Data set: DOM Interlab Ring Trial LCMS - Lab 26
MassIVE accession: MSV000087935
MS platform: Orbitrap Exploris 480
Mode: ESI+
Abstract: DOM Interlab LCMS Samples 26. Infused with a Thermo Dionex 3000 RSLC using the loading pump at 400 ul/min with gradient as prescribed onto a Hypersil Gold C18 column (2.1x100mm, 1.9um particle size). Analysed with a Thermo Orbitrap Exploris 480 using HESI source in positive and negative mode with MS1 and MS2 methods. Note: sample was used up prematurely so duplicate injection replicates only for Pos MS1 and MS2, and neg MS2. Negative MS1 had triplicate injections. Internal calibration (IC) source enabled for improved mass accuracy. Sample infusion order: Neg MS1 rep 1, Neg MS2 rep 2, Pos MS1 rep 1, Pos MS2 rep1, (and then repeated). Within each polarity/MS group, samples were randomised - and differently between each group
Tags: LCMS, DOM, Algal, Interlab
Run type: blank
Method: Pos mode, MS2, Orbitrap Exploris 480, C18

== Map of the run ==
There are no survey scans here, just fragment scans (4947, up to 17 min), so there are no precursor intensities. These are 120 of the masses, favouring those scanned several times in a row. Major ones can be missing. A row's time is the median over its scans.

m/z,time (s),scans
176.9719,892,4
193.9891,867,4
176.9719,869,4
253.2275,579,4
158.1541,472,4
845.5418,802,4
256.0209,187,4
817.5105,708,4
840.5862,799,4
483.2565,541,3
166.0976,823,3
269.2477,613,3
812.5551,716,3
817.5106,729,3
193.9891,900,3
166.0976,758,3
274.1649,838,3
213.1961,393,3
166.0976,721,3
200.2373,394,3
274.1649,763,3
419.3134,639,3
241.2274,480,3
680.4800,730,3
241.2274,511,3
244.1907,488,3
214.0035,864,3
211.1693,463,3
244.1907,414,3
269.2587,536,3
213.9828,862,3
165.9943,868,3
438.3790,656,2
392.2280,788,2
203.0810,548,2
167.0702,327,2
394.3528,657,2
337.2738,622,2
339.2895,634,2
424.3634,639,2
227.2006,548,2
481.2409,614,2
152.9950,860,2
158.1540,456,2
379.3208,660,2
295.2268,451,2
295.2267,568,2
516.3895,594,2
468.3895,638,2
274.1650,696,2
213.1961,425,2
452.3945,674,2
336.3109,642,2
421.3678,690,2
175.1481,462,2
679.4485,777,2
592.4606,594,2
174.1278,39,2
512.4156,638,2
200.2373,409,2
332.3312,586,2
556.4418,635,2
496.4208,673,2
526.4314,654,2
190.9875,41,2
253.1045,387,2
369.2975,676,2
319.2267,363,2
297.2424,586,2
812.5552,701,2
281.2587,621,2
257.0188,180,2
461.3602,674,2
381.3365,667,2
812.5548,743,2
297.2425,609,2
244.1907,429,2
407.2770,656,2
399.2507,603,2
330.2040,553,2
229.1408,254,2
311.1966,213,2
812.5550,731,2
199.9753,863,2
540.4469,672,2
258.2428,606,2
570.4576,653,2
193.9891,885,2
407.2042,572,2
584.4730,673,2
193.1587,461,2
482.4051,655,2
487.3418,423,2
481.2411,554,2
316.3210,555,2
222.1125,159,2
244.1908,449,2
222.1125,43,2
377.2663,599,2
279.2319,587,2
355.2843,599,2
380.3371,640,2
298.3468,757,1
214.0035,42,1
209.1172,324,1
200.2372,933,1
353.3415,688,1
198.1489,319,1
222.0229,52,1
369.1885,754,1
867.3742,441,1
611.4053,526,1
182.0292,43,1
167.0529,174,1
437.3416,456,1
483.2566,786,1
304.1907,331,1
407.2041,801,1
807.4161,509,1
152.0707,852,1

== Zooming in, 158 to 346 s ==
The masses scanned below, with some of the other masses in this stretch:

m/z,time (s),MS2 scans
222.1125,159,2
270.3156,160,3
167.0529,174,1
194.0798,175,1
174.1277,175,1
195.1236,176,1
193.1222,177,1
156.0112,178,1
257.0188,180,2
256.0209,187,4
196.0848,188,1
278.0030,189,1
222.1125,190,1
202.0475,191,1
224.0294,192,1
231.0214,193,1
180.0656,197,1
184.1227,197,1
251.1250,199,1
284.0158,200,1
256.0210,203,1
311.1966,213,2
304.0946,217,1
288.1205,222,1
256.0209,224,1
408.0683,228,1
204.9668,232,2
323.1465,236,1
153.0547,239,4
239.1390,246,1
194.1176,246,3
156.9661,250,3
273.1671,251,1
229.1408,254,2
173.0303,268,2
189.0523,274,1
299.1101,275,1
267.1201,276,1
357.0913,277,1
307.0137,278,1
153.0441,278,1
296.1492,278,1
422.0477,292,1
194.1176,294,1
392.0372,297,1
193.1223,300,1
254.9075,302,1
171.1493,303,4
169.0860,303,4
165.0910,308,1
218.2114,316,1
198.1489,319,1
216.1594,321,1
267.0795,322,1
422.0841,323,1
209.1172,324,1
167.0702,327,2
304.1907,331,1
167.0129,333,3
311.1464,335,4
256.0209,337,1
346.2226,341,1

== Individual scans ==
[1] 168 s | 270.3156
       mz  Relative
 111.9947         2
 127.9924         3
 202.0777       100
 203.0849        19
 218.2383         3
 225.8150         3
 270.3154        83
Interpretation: Tentative composition C18H40N+. Some main peaks are unassigned, so the spectrum may be mixed.

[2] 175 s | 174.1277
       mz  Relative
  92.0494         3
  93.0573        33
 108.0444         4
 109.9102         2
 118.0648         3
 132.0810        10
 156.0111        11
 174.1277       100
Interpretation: Ion formula C12H16N+; adduct and structure open. (p = 1.00).
Assigned peaks: 174.1277 = precursor | 132.0810 = C9H10N+ (C3H6 lost) | 118.0648 = C8H8N+ (C4H8 lost) | 93.0573 = C6H7N+• | 92.0494 = C6H6N+ (C6H10 lost)

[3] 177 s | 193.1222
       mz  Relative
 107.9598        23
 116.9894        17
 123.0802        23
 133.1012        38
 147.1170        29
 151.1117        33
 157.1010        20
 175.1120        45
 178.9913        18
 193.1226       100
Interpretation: Ion formula C12H17O2+; adduct and structure open. (p = 0.99).
Assigned peaks: 193.1226 = precursor | 175.1120 = C12H15O+ (H2O lost) | 157.1010 = C12H13+ (2 H2O lost) | 151.1117 = C10H15O+ (C2H2O lost) | 147.1170 = C11H15+ (CH2O2 lost) | 133.1012 = C10H13+ (C2H4O2 lost)

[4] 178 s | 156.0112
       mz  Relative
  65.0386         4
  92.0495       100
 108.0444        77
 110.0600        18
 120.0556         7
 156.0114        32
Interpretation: Likely Sulfanilic acid, Nc1ccc(S(=O)(=O)O)cc1 (C6H7NO3S, [M+H-H2O]+). (p = 0.86).
Candidates for C6H7NO3S [M+H-H2O]+, with the chance of each: Sulfanilic acid, Nc1ccc(S(=O)(=O)O)cc1, p=0.86 | something else, p=0.14
Assigned peaks: 156.0114 = precursor | 108.0444 = C6H6NO+ (OS lost) | 92.0495 = C6H6N+ (O2S lost) | 65.0386 = C5H5+ (CHNO2S lost)

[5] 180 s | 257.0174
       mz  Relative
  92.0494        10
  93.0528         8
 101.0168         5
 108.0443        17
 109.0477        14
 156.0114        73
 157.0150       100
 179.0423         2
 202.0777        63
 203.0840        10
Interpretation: No annotation.

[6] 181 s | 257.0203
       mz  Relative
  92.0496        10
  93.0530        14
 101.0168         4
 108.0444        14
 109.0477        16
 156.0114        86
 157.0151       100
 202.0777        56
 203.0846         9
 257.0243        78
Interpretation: Not annotated.

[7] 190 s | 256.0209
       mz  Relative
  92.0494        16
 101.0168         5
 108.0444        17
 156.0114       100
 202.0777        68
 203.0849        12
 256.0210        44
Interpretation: Likely Sulfathiazole, Nc1ccc(S(=O)(=O)Nc2nccs2)cc1 (C9H9N3O2S2, [M+H]+). (p = 0.75). Class: Benzene and substituted derivatives. This scan alone may not settle the call.
Candidates for C9H9N3O2S2 [M+H]+, with the chance of each: Sulfathiazole, Nc1ccc(S(=O)(=O)Nc2nccs2)cc1, p=0.75 | thiazosulfone, Nc1ccc(S(=O)(=O)c2cnc(N)s2)cc1, p=0.06 | something else, p=0.19
Assigned peaks: 256.0210 = precursor | 156.0114 = C6H6NO2S+ (C3H4N2S lost) | 108.0444 = C6H6NO+ (C3H4N2OS2 lost) | 101.0168 = C3H5N2S+ (C6H5NO2S lost) | 92.0494 = C6H6N+ (C3H4N2O2S2 lost)

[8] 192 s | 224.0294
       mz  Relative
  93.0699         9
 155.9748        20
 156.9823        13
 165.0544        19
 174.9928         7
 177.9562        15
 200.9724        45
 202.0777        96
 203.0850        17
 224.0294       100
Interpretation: Not annotated.

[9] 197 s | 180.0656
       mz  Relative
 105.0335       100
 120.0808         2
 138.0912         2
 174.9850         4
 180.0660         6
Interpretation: Ion formula C9H10NO3+; adduct and structure open. (p = 1.00).
Assigned peaks: 180.0660 = precursor | 105.0335 = C7H5O+ (C2H5NO2 lost)

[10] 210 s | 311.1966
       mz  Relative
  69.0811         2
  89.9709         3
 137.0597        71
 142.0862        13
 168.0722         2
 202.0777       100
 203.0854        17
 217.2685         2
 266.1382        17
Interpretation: Precursor loses C2H7N to 266.1382. Small ions: 142.0862 C7H12NO2+, 137.0597 C8H9O2+.

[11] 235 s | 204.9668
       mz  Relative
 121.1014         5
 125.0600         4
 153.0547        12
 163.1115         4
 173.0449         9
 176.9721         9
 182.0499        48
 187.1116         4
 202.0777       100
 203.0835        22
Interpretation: No annotation.

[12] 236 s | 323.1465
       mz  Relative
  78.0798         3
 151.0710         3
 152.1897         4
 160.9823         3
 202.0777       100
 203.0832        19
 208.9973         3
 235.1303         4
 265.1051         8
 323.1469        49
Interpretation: Tentative formulas, best first: C21H23OS+, score 0.63.

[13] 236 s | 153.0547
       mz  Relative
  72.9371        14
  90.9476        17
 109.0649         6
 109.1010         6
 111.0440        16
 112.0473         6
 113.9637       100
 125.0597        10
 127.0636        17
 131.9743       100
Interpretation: Ion formula C8H9O3+; adduct and structure open. Some main peaks are unassigned, so the spectrum may be mixed.

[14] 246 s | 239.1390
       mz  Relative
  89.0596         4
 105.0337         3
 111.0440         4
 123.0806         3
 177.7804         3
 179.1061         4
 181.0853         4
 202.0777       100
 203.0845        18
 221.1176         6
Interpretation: Tentative composition C12H19N2O3+. This ion alone may not settle the call. Some main peaks are unassigned, so the spectrum may be mixed.

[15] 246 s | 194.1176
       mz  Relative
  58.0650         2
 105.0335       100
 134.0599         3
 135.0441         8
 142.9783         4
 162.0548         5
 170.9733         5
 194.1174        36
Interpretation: Ion formula C11H16NO2+; adduct and structure open. (p = 0.99). Class: Benzene and substituted derivatives.
Assigned peaks: 194.1174 = precursor | 135.0441 = C8H7O2+ (C3H9N lost) | 105.0335 = C7H5O+ (C4H11NO lost)

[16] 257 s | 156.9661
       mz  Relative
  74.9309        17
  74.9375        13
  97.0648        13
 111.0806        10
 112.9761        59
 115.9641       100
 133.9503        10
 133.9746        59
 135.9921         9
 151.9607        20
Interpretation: Reads as inorganic or metal-containing ion. (p = 0.80)

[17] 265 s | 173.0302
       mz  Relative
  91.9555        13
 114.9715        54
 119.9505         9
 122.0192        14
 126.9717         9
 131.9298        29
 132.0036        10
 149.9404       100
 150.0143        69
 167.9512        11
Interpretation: Reads as inorganic or metal-containing ion. (p = 0.80)

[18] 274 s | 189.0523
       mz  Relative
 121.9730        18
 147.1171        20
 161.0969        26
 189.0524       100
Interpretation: Tentative composition C9H10NaO3+. This ion alone may not settle the call.

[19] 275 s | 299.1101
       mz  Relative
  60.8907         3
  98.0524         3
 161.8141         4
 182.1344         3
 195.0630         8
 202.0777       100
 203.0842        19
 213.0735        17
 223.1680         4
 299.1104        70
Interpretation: Tentative formulas, best first: C18H19O2S+, score 0.39.

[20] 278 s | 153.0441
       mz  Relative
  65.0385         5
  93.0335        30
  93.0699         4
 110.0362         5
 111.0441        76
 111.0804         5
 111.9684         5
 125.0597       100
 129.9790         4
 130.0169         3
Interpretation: No confident match or formula.

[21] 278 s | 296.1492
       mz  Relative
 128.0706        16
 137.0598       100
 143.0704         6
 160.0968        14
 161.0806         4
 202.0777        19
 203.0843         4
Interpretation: Likely formula C15H21NO5 ([M+H]+, ion C15H22NO5+). (p = 0.99). Class: Phenols.
Candidates for C15H21NO5 [M+H]+, with the chance of each: COc1cc(CNC(=O)CCCCCC(=O)O)ccc1O (in silico), p=0.17 | something else, p=0.83
Assigned peaks: 160.0968 = C7H14NO3+ (C8H8O2 lost) | 143.0704 = C7H11O3+ (C8H11NO2 lost) | 137.0598 = C8H9O2+ (C7H13NO3 lost) | 128.0706 = C6H10NO2+ (C9H12O3 lost)

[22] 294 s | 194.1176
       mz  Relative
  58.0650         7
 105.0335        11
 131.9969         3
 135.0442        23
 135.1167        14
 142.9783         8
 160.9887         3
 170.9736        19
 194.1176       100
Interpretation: Likely formula C11H15NO2 ([M+H]+, ion C11H16NO2+). (p = 0.95).
Candidates for C11H15NO2 [M+H]+, with the chance of each: 1,3-Benzodioxolylbutanamine, CCC(N)Cc1ccc2c(c1)OCO2, p=0.20 | 1-(1,3-benzodioxol-4-yl)butan-2-amine, CCC(N)Cc1cccc2c1OCO2, p=0.03 | CNC(C)Cc1cccc(C(=O)O)c1 (in silico), p=0.03 | something else, p=0.74
Assigned peaks: 194.1176 = precursor | 135.1167 = C10H15+ (CHNO2 lost) | 135.0442 = C8H7O2+ (C3H9N lost) | 105.0335 = C7H5O+ (C4H11NO lost) | 58.0650 = C3H8N+ (C8H8O2 lost)

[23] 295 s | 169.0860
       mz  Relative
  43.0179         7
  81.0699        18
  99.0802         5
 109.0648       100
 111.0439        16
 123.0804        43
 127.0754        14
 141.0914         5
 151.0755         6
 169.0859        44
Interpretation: Ion formula C9H13O3+; adduct and structure open. (p = 1.00).
Assigned peaks: 169.0859 = precursor | 151.0755 = C9H11O2+ (H2O lost) | 141.0914 = C8H13O2+ (CO lost) | 127.0754 = C7H11O2+ (C2H2O lost) | 111.0439 = C6H7O2+ (C3H6O lost) | 109.0648 = C7H9O+ (C2H4O2 lost) | 99.0802 = C6H11O+ (C3H2O2 lost) | 81.0699 = C6H9+ (C3H4O3 lost) | 43.0179 = C2H3O+ (C7H10O2 lost)

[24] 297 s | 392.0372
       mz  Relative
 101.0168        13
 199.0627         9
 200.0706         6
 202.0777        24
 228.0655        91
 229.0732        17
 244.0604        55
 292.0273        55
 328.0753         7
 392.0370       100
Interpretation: Likely formula C16H13N3O5S2 ([M+H]+, ion C16H14N3O5S2+). (p = 0.93). Class: Benzene and substituted derivatives.
Assigned peaks: 392.0370 = precursor | 328.0753 = C16H14N3O3S+ (O2S lost) | 292.0273 = C13H10NO5S+ (C3H4N2S lost) | 244.0604 = C13H10NO4+ (C3H4N2OS2 lost) | 229.0732 = C13H11NO3+• | 228.0655 = C13H10NO3+ (C3H4N2O2S2 lost) | 101.0168 = C3H5N2S+

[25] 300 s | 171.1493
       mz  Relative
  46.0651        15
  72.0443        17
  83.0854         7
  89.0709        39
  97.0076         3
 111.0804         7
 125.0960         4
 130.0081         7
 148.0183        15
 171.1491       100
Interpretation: Likely formula C9H18N2O ([M+H]+, ion C9H19N2O+). (p = 0.97).
Candidates for C9H18N2O [M+H]+, with the chance of each: 3-Cyclohexyl-1,1-dimethylurea, CN(C)C(=O)NC1CCCCC1, p=0.44 | something else, p=0.56
Assigned peaks: 171.1491 = precursor | 125.0960 = C8H13O+ (CH6N2 lost) | 111.0804 = C7H11O+ (C2H8N2 lost) | 89.0709 = C3H9N2O+ (C6H10 lost) | 83.0854 = C6H11+ (C3H8N2O lost) | 72.0443 = C3H6NO+ (C6H13N lost) | 46.0651 = C2H8N+ (C7H11NO lost)

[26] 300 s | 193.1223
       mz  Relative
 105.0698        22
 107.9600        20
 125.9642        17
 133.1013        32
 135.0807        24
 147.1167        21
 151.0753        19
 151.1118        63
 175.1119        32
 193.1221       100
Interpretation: Ion formula C12H17O2+; adduct and structure open. (p = 1.00).
Assigned peaks: 193.1221 = precursor | 175.1119 = C12H15O+ (H2O lost) | 151.1118 = C10H15O+ (C2H2O lost) | 151.0753 = C9H11O2+ (C3H6 lost) | 147.1167 = C11H15+ (CH2O2 lost) | 135.0807 = C9H11O+ (C3H6O lost) | 133.1013 = C10H13+ (C2H4O2 lost) | 105.0698 = C8H9+ (C4H8O2 lost)

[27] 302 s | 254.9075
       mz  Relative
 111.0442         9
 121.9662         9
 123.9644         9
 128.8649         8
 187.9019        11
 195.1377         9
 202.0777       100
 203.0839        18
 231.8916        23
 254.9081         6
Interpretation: Unassigned.

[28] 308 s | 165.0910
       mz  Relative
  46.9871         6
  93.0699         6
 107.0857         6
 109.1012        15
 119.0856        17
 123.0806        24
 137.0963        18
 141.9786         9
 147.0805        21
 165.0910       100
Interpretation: Ion formula C10H13O2+; adduct and structure open. (p = 0.99).
Assigned peaks: 165.0910 = precursor | 147.0805 = C10H11O+ (H2O lost) | 137.0963 = C9H13O+ (CO lost) | 119.0856 = C9H11+ (CH2O2 lost) | 109.1012 = C8H13+ (C2O2 lost) | 107.0857 = C8H11+ (C2H2O2 lost) | 93.0699 = C7H9+ (C3H4O2 lost)

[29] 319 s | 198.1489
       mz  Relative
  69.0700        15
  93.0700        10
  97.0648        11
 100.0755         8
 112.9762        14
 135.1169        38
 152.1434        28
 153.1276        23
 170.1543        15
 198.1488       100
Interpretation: Ion formula C11H20NO2+; adduct and structure open. (p = 1.00).
Assigned peaks: 198.1488 = precursor | 170.1543 = C10H20NO+ (CO lost) | 153.1276 = C10H17O+ (CH3NO lost) | 152.1434 = C10H18N+ (CH2O2 lost) | 135.1169 = C10H15+ (CH5NO2 lost) | 100.0755 = C5H10NO+ (C6H10O lost) | 97.0648 = C6H9O+ (C5H11NO lost) | 93.0700 = C7H9+ (C4H11NO2 lost) | 69.0700 = C5H9+ (C6H11NO2 lost)

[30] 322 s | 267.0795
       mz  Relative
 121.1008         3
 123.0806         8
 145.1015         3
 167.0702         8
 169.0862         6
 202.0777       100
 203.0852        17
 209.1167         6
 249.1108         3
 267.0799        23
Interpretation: Small ions: 167.0702 C9H11O3+.

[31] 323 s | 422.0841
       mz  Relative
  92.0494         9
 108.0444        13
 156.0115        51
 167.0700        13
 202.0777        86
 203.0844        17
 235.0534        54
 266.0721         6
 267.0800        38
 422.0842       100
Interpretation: Likely formula C18H19N3O5S2 ([M+H]+, ion C18H20N3O5S2+). (p = 0.73). Class: Benzene and substituted derivatives.
Assigned peaks: 422.0842 = precursor | 267.0800 = C12H15N2O3S+ (C6H5NO2S lost) | 235.0534 = C11H11N2O2S+ (C7H9NO3S lost) | 167.0700 = C9H11O3+ | 156.0115 = C6H6NO2S+ | 108.0444 = C6H6NO+ | 92.0494 = C6H6N+

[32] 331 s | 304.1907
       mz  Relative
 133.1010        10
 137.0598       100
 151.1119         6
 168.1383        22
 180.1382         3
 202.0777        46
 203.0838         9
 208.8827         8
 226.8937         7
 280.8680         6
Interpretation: Ion formula C18H26NO3+; adduct and structure open. (p = 1.00). Class: Phenols.
Assigned peaks: 168.1383 = C10H18NO+ (C8H8O2 lost) | 151.1119 = C10H15O+ (C8H11NO2 lost) | 137.0598 = C8H9O2+ (C10H17NO lost) | 133.1010 = C10H13+ (C8H13NO3 lost)

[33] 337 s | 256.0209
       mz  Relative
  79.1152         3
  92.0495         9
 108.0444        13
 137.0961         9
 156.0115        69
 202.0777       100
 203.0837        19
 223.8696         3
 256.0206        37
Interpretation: Ion formula C9H10N3O2S2+; adduct and structure open.

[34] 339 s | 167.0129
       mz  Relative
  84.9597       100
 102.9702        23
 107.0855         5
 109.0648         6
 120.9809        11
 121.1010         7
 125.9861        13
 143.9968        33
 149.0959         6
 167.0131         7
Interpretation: Reads as inorganic or metal-containing ion. (p = 0.80)

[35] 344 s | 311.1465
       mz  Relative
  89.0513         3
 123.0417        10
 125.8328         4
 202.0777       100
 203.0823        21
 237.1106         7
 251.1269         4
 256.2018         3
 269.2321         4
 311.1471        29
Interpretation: Tentative composition C14H24NaO6+. This spectrum alone may not be enough to confirm it. Some main peaks are unassigned, so the spectrum may be mixed.

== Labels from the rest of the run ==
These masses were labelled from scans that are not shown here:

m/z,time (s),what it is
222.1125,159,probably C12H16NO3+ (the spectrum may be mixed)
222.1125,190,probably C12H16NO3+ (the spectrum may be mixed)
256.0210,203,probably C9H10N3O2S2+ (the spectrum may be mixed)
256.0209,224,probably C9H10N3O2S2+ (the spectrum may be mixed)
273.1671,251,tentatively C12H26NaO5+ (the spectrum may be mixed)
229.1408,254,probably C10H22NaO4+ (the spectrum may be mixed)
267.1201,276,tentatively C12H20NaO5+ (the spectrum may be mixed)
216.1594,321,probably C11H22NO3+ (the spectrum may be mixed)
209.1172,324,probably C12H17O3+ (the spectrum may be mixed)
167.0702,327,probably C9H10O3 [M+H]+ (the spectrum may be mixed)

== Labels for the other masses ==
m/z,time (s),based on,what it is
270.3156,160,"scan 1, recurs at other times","tentatively C18H40N+ (the spectrum may be mixed) (perhaps background, or a peak's tail)"
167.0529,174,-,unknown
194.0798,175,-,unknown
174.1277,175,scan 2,C12H16N+
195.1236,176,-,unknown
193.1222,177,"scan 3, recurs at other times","C12H17O2+ (perhaps background, or a peak's tail)"
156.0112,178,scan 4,"likely Sulfanilic acid, C6H7NO3S [M+H-H2O]+, usually a lab contaminant"
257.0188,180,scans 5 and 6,unknown
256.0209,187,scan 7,"likely Sulfathiazole, C9H9N3O2S2 [M+H]+, often an added standard"
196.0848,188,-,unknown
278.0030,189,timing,"probably [M+Na]+ of the molecule that gives 256.0209 (likely Sulfathiazole), often an added standard"
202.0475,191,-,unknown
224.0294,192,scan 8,unknown
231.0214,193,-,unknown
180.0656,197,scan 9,C9H10NO3+
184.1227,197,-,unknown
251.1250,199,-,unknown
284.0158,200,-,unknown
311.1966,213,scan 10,unknown
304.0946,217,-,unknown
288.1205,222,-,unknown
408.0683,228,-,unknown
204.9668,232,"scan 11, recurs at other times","unknown (perhaps background, or a peak's tail)"
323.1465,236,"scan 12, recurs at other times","unknown (perhaps background, or a peak's tail)"
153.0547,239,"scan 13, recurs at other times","probably C8H9O3+ (the spectrum may be mixed) (perhaps background, or a peak's tail)"
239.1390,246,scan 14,tentatively C12H19N2O3+ (the spectrum may be mixed)
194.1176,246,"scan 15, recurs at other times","C11H16NO2+ (perhaps background, or a peak's tail)"
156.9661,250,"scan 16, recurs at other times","probably an inorganic or metal-containing ion (perhaps background, or a peak's tail)"
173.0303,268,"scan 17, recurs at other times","probably an inorganic or metal-containing ion (perhaps background, or a peak's tail)"
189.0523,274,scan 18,tentatively C9H10NaO3+
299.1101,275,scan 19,unknown
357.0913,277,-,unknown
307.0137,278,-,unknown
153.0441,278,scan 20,unknown
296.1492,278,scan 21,probably C15H21NO5 [M+H]+
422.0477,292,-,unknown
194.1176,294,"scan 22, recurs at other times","probably C11H15NO2 [M+H]+ (perhaps background, or a peak's tail)"
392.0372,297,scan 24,probably C16H13N3O5S2 [M+H]+
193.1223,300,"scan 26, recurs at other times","C12H17O2+ (perhaps background, or a peak's tail)"
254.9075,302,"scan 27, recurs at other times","unknown (perhaps background, or a peak's tail)"
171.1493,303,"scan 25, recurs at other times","probably C9H18N2O [M+H]+ (perhaps background, or a peak's tail)"
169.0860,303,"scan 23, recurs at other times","C9H13O3+ (perhaps background, or a peak's tail)"
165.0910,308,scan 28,C10H13O2+
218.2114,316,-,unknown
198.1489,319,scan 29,C11H20NO2+
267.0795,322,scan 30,unknown
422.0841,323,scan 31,probably C18H19N3O5S2 [M+H]+
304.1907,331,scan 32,C18H26NO3+
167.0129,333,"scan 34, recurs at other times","probably an inorganic or metal-containing ion (perhaps background, or a peak's tail)"
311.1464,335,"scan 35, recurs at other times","tentatively C14H24NaO6+ (the spectrum may be mixed) (perhaps background, or a peak's tail)"
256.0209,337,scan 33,probably C9H10N3O2S2+
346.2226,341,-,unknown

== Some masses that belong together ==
- At 187 s, 2 masses probably come from one molecule, likely Sulfathiazole (C9H9N3O2S2), often an added standard: 256.0209 [M+H]+ and 278.0030 [M+Na]+.